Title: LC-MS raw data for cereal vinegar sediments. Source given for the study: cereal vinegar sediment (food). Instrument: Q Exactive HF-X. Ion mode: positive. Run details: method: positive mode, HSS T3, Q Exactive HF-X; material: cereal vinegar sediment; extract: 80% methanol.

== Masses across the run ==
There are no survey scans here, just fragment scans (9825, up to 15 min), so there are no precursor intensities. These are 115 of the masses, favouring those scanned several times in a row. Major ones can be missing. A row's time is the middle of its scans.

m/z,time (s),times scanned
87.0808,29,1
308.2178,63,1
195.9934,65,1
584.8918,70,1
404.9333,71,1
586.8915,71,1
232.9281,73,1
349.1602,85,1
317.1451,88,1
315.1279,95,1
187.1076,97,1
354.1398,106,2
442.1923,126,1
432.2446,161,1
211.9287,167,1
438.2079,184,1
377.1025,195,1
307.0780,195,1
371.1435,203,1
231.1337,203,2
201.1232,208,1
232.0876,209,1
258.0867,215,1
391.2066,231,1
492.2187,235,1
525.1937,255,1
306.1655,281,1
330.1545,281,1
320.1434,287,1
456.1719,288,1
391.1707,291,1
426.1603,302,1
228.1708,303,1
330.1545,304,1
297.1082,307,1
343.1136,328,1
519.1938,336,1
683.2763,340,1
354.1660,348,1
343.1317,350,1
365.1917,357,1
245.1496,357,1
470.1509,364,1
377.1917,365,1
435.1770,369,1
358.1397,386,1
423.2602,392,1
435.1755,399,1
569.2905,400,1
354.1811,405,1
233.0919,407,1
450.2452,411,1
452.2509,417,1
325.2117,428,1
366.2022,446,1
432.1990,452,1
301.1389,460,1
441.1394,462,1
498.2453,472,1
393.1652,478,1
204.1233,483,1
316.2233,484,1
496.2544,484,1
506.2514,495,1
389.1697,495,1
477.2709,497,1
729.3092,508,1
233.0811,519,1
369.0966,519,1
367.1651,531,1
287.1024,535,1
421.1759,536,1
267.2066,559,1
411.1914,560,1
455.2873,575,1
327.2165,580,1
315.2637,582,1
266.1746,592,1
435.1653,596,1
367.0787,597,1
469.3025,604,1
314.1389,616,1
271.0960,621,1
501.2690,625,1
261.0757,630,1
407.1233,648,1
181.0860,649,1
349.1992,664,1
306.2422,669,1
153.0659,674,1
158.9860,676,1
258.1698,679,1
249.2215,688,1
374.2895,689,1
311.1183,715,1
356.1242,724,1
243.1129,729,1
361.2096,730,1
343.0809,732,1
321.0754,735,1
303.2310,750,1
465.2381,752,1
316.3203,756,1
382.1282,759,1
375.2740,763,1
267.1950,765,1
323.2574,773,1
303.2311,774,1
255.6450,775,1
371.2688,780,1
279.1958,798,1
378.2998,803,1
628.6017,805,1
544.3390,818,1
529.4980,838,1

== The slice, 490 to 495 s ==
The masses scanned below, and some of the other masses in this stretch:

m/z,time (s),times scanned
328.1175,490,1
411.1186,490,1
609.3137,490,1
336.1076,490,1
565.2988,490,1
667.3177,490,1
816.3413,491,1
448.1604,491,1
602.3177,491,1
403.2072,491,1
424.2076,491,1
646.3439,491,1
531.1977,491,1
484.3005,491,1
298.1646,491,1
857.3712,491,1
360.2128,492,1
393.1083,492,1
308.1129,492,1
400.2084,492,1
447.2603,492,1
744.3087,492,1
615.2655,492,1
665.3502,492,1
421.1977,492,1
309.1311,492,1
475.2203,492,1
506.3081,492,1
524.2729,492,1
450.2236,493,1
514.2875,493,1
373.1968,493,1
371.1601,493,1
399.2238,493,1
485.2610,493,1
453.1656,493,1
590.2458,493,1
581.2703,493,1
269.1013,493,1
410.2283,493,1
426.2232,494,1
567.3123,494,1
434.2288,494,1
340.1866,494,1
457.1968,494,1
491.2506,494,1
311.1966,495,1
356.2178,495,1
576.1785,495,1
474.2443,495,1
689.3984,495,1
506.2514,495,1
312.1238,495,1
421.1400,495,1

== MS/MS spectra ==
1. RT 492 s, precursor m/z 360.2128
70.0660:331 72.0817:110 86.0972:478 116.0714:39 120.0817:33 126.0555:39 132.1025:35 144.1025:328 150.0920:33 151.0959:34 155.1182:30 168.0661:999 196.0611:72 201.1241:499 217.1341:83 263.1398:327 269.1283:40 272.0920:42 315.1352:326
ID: Ion formula probably C16H30N3O6+.
Assigned peaks: 70.0660 = C4H8N+; 72.0817 = C4H10N+; 86.0972 = C5H12N+; 144.1025 = C7H14NO2+; 168.0661 = C8H10NO3+; 196.0611 = C9H10NO4+; 201.1241 = C9H17N2O3+; 217.1341 = C13H17N2O+; 263.1398 = C14H19N2O3+
Ranked candidates for C16H29N3O6 [M+H]+: 19% Leu-Asp-Leu, CC(C)CC(N)C(=O)NC(CC(=O)O)C(=O)NC(CC(C)C)C(=O)O; 8% Leu-Asp-Ile, CCC(C)C(NC(=O)C(CC(=O)O)NC(=O)C(N)CC(C)C)C(=O)O; 5% Ile-Asp-Ile, CCC(C)C(N)C(=O)NC(CC(=O)O)C(=O)NC(C(=O)O)C(C)CC; 3% Ile-Asp-Leu, CCC(C)C(N)C(=O)NC(CC(=O)O)C(=O)NC(CC(C)C)C(=O)O; 65% other

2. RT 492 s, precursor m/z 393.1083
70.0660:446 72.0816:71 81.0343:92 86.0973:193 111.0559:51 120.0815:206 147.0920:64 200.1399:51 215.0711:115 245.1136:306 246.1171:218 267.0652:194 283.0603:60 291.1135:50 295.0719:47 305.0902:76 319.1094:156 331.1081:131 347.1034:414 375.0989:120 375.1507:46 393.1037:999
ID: Mass differences fit H2O to 375.0989, CH2O2 to 347.1034, C2H2O3 to 319.1094. Fragments with one fitting formula: 147.0920 C9H11N2+, 120.0815 C8H10N+, 111.0559 C5H7N2O+, 86.0973 C5H12N+, 81.0343 C5H5O+, 72.0816 C4H10N+, 70.0660 C4H8N+. Candidate ion formulas, none certain: C19H19F2N2O3S+, score 0.33.

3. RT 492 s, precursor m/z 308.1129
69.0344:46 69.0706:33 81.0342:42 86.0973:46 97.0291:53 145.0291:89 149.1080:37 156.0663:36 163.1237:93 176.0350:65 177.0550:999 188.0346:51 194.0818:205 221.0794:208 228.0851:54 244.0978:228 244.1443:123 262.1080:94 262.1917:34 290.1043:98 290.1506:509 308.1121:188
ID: C15H18NO6+; most likely C15H17NO6 as [M+H]+. No structure assigned.
Assigned peaks: 69.0344 = C4H5O+; 81.0342 = C5H5O+; 86.0973 = C5H12N+; 97.0291 = C5H5O2+; 145.0291 = C9H5O2+; 176.0350 = C9H6NO3+; 177.0550 = C10H9O3+; 188.0346 = C10H6NO3+; 194.0818 = C10H12NO3+; 244.0978 = C14H14NO3+; 262.1080 = C14H16NO4+; 290.1043 = C15H16NO5+; 308.1121 = C15H18NO6+ (precursor)

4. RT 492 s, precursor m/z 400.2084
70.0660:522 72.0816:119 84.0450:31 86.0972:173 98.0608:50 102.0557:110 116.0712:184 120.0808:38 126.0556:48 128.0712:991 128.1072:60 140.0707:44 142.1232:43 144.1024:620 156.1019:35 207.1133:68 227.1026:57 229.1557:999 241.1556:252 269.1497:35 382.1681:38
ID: Fragments with one fitting formula: 144.1024 C7H14NO2+, 128.0712 C6H10NO2+, 116.0712 C5H10NO2+, 102.0557 C4H8NO2+, 98.0608 C5H8NO+, 86.0972 C5H12N+, 72.0816 C4H10N+, 70.0660 C4H8N+. Candidate ion formulas, none certain: C18H30N3O7+, score 0.11.

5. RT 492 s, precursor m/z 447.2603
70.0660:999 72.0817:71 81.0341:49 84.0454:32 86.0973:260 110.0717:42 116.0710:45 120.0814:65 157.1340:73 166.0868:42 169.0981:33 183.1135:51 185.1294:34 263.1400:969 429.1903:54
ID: C23H35N4O5+; most likely C23H34N4O5 as [M+H]+. No structure assigned.
Assigned peaks: 70.0660 = C4H8N+; 72.0817 = C4H10N+; 81.0341 = C5H5O+; 86.0973 = C5H12N+; 110.0717 = C5H8N3+; 116.0710 = C5H10NO2+; 120.0814 = C8H10N+; 157.1340 = C8H17N2O+; 166.0868 = C9H12NO2+; 183.1135 = C9H15N2O2+; 263.1400 = C14H19N2O3+

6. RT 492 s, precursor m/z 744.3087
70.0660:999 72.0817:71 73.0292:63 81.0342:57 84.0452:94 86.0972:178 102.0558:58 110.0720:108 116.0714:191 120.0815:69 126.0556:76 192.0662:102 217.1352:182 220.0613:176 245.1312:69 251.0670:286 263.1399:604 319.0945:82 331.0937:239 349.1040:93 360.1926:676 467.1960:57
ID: Fragments with one fitting formula: 126.0556 C6H8NO2+, 120.0815 C8H10N+, 116.0714 C5H10NO2+, 110.0720 C5H8N3+, 102.0558 C4H8NO2+, 86.0972 C5H12N+, 84.0452 C4H6NO+, 81.0342 C5H5O+, 73.0292 C3H5O2+, 72.0817 C4H10N+, 70.0660 C4H8N+.

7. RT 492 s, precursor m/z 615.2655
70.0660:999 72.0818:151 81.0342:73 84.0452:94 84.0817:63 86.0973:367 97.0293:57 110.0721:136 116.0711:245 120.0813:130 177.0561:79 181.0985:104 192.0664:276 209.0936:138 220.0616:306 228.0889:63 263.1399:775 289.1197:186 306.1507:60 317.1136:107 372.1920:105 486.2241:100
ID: Mass differences fit C5H7NO3 to 486.2241. Fragments with one fitting formula: 120.0813 C8H10N+, 116.0711 C5H10NO2+, 110.0721 C5H8N3+, 97.0293 C5H5O2+, 86.0973 C5H12N+, 84.0817 C5H10N+, 84.0452 C4H6NO+, 81.0342 C5H5O+, 70.0660 C4H8N+.

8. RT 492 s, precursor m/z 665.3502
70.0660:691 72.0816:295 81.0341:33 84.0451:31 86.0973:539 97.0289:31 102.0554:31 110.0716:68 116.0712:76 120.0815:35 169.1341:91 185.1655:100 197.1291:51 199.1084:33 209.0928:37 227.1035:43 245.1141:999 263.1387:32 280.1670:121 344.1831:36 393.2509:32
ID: C31H49N6O10+; most likely C31H48N6O10 as [M+H]+. No structure assigned.
Assigned peaks: 70.0660 = C4H8N+; 72.0816 = C4H10N+; 86.0973 = C5H12N+; 110.0716 = C5H8N3+; 116.0712 = C5H10NO2+; 169.1341 = C9H17N2O+; 185.1655 = C10H21N2O+; 197.1291 = C10H17N2O2+; 227.1035 = C10H15N2O4+; 245.1141 = C10H17N2O5+; 280.1670 = C14H22N3O3+

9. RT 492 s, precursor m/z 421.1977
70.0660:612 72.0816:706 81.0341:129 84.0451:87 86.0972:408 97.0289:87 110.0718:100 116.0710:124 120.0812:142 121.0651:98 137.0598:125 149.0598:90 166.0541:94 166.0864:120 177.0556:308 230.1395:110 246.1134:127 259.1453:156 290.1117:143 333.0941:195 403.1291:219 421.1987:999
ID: Mass differences fit C6H10O5 to 259.1453. Fragments with one fitting formula: 121.0651 C8H9O+, 120.0812 C8H10N+, 116.0710 C5H10NO2+, 110.0718 C5H8N3+, 97.0289 C5H5O2+, 86.0972 C5H12N+, 84.0451 C4H6NO+, 81.0341 C5H5O+, 72.0816 C4H10N+, 70.0660 C4H8N+. Candidate ion formulas, none certain: C21H29N2O7+, score 0.15.

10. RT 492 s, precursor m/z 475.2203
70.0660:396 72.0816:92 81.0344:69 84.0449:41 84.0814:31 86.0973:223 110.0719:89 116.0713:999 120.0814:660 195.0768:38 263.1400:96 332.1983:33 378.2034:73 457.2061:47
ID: Fragments with one fitting formula: 120.0814 C8H10N+, 116.0713 C5H10NO2+, 110.0719 C5H8N3+, 86.0973 C5H12N+, 81.0344 C5H5O+, 72.0816 C4H10N+, 70.0660 C4H8N+.

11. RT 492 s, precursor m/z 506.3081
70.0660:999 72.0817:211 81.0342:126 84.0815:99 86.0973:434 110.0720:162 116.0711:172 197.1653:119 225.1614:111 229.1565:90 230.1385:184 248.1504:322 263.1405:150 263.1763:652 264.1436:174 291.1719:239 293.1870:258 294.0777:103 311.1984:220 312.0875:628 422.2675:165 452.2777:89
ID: Fragments with one fitting formula: 116.0711 C5H10NO2+, 110.0720 C5H8N3+, 86.0973 C5H12N+, 84.0815 C5H10N+, 81.0342 C5H5O+, 72.0817 C4H10N+, 70.0660 C4H8N+.

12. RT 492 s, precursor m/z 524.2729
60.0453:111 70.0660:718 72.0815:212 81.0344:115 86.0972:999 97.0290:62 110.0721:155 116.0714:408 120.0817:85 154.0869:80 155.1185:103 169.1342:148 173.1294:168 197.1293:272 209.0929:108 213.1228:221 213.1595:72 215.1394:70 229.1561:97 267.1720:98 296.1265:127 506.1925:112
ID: Fragments with one fitting formula: 173.1294 C8H17N2O2+, 169.1342 C9H17N2O+, 155.1185 C8H15N2O+, 154.0869 C8H12NO2+, 120.0817 C8H10N+, 116.0714 C5H10NO2+, 110.0721 C5H8N3+, 97.0290 C5H5O2+, 86.0972 C5H12N+, 81.0344 C5H5O+, 72.0815 C4H10N+, 70.0660 C4H8N+, 60.0453 C2H6NO+.

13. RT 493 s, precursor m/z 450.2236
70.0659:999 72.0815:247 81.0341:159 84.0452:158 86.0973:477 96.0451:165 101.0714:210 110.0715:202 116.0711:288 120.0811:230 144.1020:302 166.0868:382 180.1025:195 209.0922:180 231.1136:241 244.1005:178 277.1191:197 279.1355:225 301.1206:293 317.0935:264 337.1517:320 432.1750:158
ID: Fragments with one fitting formula: 120.0811 C8H10N+, 116.0711 C5H10NO2+, 110.0715 C5H8N3+, 101.0714 C4H9N2O+, 96.0451 C5H6NO+, 86.0973 C5H12N+, 84.0452 C4H6NO+, 81.0341 C5H5O+, 72.0815 C4H10N+, 70.0659 C4H8N+. Candidate ion formulas, none certain: C22H32N3O7+, score 0.28.

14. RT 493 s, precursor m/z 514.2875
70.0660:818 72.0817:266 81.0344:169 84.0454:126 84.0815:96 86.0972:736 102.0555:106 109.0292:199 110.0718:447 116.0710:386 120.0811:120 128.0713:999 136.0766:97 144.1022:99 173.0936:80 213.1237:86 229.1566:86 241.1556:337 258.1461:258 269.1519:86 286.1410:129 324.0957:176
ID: Ion formula probably C23H40N5O8+.
Assigned peaks: 70.0660 = C4H8N+; 72.0817 = C4H10N+; 81.0344 = C5H5O+; 84.0454 = C4H6NO+; 84.0815 = C5H10N+; 86.0972 = C5H12N+; 102.0555 = C4H8NO2+; 109.0292 = C6H5O2+; 110.0718 = C5H8N3+; 116.0710 = C5H10NO2+; 120.0811 = C8H10N+; 128.0713 = C6H10NO2+; 136.0766 = C8H10NO+; 144.1022 = C7H14NO2+; 173.0936 = C7H13N2O3+; 213.1237 = C10H17N2O3+; 229.1566 = C11H21N2O3+; 241.1556 = C12H21N2O3+; 258.1461 = C11H20N3O4+; 269.1519 = C13H21N2O4+; 286.1410 = C12H20N3O5+; 324.0957 = C14H16N2O7+•

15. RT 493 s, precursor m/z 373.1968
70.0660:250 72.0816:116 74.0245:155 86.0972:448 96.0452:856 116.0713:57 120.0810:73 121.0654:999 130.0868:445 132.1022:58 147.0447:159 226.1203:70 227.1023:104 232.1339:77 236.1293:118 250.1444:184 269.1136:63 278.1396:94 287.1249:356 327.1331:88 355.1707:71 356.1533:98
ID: Ion formula probably C17H29N2O7+. This scan alone may not settle the call.
Assigned peaks: 70.0660 = C4H8N+; 72.0816 = C4H10N+; 74.0245 = C2H4NO2+; 86.0972 = C5H12N+; 96.0452 = C5H6NO+; 116.0713 = C5H10NO2+; 120.0810 = C8H10N+; 121.0654 = C8H9O+; 130.0868 = C6H12NO2+; 132.1022 = C6H14NO2+; 147.0447 = C9H7O2+; 232.1339 = C14H18NO2+; 236.1293 = C13H18NO3+; 250.1444 = C14H20NO3+; 269.1136 = C12H17N2O5+; 278.1396 = C15H20NO4+; 287.1249 = C12H19N2O6+

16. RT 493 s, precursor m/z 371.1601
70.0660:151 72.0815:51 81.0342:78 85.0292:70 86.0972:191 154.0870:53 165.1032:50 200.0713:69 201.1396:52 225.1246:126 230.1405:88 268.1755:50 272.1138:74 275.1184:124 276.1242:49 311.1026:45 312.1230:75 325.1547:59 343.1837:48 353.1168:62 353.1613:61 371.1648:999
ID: Candidate ion formulas, none certain: C20H23N2O5+, score 0.88. Top candidate: [M+H]+ of C20H22N2O5. If C20H23N2O5+: peaks explained: 275.1184 C18H15N2O+, 225.1246 C11H17N2O3+, 201.1396 C13H17N2+, 200.0713 C12H10NO2+, 165.1032 C9H13N2O+, 154.0870 C8H12NO2+, 86.0972 C5H12N+, 85.0292 C4H5O2+, 81.0342 C5H5O+, 72.0815 C4H10N+, 70.0660 C4H8N+.

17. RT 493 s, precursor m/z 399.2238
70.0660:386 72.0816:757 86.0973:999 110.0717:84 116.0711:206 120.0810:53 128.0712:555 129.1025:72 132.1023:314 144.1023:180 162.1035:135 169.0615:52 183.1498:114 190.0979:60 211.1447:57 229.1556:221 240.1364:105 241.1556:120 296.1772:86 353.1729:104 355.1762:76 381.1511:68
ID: C18H31N4O6+; most likely C18H30N4O6 as [M+H]+. No structure assigned.
Assigned peaks: 70.0660 = C4H8N+; 72.0816 = C4H10N+; 86.0973 = C5H12N+; 110.0717 = C5H8N3+; 116.0711 = C5H10NO2+; 120.0810 = C8H10N+; 128.0712 = C6H10NO2+; 129.1025 = C6H13N2O+; 132.1023 = C6H14NO2+; 144.1023 = C7H14NO2+; 162.1035 = C9H12N3+; 169.0615 = C7H9N2O3+; 183.1498 = C10H19N2O+; 190.0979 = C10H12N3O+; 211.1447 = C11H19N2O2+; 229.1556 = C11H21N2O3+; 240.1364 = C13H20O4+•; 241.1556 = C12H21N2O3+; 353.1729 = C17H25N2O6+

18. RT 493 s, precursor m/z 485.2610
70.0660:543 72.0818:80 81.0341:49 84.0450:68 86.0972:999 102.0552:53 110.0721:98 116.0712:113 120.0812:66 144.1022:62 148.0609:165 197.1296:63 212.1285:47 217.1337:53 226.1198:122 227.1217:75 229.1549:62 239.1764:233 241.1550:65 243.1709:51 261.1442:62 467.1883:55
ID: Fragments with one fitting formula: 120.0812 C8H10N+, 116.0712 C5H10NO2+, 102.0552 C4H8NO2+, 86.0972 C5H12N+, 84.0450 C4H6NO+, 70.0660 C4H8N+.

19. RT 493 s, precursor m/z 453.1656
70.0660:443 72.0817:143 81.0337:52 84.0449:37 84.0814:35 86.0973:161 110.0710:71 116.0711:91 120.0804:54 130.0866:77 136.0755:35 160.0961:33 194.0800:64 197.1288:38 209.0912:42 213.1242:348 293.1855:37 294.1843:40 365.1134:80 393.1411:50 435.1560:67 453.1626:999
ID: Mass differences fit H2O to 435.1560. Fragments with one fitting formula: 130.0866 C6H12NO2+, 116.0711 C5H10NO2+, 86.0973 C5H12N+, 84.0814 C5H10N+, 84.0449 C4H6NO+, 81.0337 C5H5O+, 72.0817 C4H10N+, 70.0660 C4H8N+.

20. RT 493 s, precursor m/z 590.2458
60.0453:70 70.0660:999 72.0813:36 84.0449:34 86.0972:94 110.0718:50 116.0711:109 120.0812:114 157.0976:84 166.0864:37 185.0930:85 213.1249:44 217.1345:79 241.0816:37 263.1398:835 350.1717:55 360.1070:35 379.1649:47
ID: C27H36N5O10+; most likely C27H35N5O10 as [M+H]+. No structure assigned.
Assigned peaks: 60.0453 = C2H6NO+; 70.0660 = C4H8N+; 86.0972 = C5H12N+; 110.0718 = C5H8N3+; 116.0711 = C5H10NO2+; 120.0812 = C8H10N+; 157.0976 = C7H13N2O2+; 185.0930 = C8H13N2O3+; 213.1249 = C10H17N2O3+; 217.1345 = C13H17N2O+; 263.1398 = C14H19N2O3+; 350.1717 = C17H24N3O5+
Ranked candidates for C27H35N5O10 [M+H]+: 10% O=C(O)CCC(NC(=O)C1CCC(=O)N1)C(=O)NC(CO)C(=O)N1CCCC1C(=O)NC(Cc1ccccc1)C(=O)O (in silico); 90% other

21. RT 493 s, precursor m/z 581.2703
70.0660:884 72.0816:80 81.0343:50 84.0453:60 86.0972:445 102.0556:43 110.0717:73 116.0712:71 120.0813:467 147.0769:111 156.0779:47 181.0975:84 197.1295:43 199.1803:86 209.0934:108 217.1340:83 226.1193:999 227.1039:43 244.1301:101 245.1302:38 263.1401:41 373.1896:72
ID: Fragments with one fitting formula: 147.0769 C5H11N2O3+, 120.0813 C8H10N+, 116.0712 C5H10NO2+, 110.0717 C5H8N3+, 86.0972 C5H12N+, 84.0453 C4H6NO+, 81.0343 C5H5O+, 72.0816 C4H10N+, 70.0660 C4H8N+.

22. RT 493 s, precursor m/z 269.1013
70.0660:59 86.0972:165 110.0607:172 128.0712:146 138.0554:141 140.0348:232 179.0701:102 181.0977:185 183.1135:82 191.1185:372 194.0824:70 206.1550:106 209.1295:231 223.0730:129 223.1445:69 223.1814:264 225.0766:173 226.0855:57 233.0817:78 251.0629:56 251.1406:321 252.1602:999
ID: Fragments with one fitting formula: 138.0554 C7H8NO2+, 128.0712 C6H10NO2+, 110.0607 C6H8NO+, 86.0972 C5H12N+, 70.0660 C4H8N+.

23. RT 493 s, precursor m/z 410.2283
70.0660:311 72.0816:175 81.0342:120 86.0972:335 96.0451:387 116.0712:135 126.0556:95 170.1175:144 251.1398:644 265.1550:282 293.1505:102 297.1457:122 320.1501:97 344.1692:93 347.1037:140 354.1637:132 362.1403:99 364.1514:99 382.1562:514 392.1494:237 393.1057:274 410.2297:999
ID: C20H32N3O6+; most likely C20H31N3O6 as [M+H]+. No structure assigned. This scan alone may not settle the call.
Assigned peaks: 70.0660 = C4H8N+; 72.0816 = C4H10N+; 81.0342 = C5H5O+; 86.0972 = C5H12N+; 96.0451 = C5H6NO+; 116.0712 = C5H10NO2+; 126.0556 = C6H8NO2+; 170.1175 = C9H16NO2+; 251.1398 = C13H19N2O3+; 265.1550 = C14H21N2O3+; 293.1505 = C15H21N2O4+; 297.1457 = C14H21N2O5+; 320.1501 = C17H22NO5+; 410.2297 = C20H32N3O6+ (precursor)

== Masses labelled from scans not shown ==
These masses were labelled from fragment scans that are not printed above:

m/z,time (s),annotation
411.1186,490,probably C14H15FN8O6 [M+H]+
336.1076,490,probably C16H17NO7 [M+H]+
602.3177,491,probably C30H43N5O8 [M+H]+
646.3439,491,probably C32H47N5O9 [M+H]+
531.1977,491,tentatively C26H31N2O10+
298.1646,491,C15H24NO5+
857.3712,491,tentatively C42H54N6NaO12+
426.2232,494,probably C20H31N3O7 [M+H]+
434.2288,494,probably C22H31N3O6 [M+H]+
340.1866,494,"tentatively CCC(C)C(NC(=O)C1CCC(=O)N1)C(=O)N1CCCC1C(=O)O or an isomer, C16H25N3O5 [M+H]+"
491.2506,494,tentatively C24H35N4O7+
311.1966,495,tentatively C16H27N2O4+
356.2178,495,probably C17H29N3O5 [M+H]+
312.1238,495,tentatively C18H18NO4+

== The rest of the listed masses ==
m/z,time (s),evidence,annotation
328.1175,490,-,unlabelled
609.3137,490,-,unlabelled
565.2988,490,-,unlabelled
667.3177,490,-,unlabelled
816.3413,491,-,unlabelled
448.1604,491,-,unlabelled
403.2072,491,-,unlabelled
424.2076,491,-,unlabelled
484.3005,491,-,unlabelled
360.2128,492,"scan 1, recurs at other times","tentatively C16H30N3O6+ (perhaps background, or a peak's tail)"
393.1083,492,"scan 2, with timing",probably [M+H-H2O]+ of the molecule that gives 411.1186 (C14H15FN8O6)
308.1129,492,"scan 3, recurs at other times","probably C15H17NO6 [M+H]+ (perhaps background, or a peak's tail)"
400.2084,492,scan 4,unlabelled
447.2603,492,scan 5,probably C23H34N4O5 [M+H]+
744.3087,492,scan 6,unlabelled
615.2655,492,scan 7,unlabelled
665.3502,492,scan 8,probably C31H48N6O10 [M+H]+
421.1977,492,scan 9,unlabelled
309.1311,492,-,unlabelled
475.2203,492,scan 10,unlabelled
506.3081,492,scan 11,unlabelled
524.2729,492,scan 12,unlabelled
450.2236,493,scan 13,unlabelled
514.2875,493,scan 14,tentatively C23H40N5O8+
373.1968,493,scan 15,tentatively C17H29N2O7+
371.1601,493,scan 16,unlabelled
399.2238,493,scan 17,probably C18H30N4O6 [M+H]+
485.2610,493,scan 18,unlabelled
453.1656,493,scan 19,unlabelled
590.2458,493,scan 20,probably C27H35N5O10 [M+H]+
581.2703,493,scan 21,unlabelled
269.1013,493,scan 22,unlabelled
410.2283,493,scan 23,probably C20H31N3O6 [M+H]+
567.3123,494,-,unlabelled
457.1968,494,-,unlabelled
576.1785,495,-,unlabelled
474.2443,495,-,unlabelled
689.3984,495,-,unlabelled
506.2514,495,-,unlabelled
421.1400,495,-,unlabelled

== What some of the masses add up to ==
- At 490 s, 2 masses probably come from one molecule, C14H15FN8O6: 411.1186 [M+H]+ and 393.1083 [M+H-H2O]+.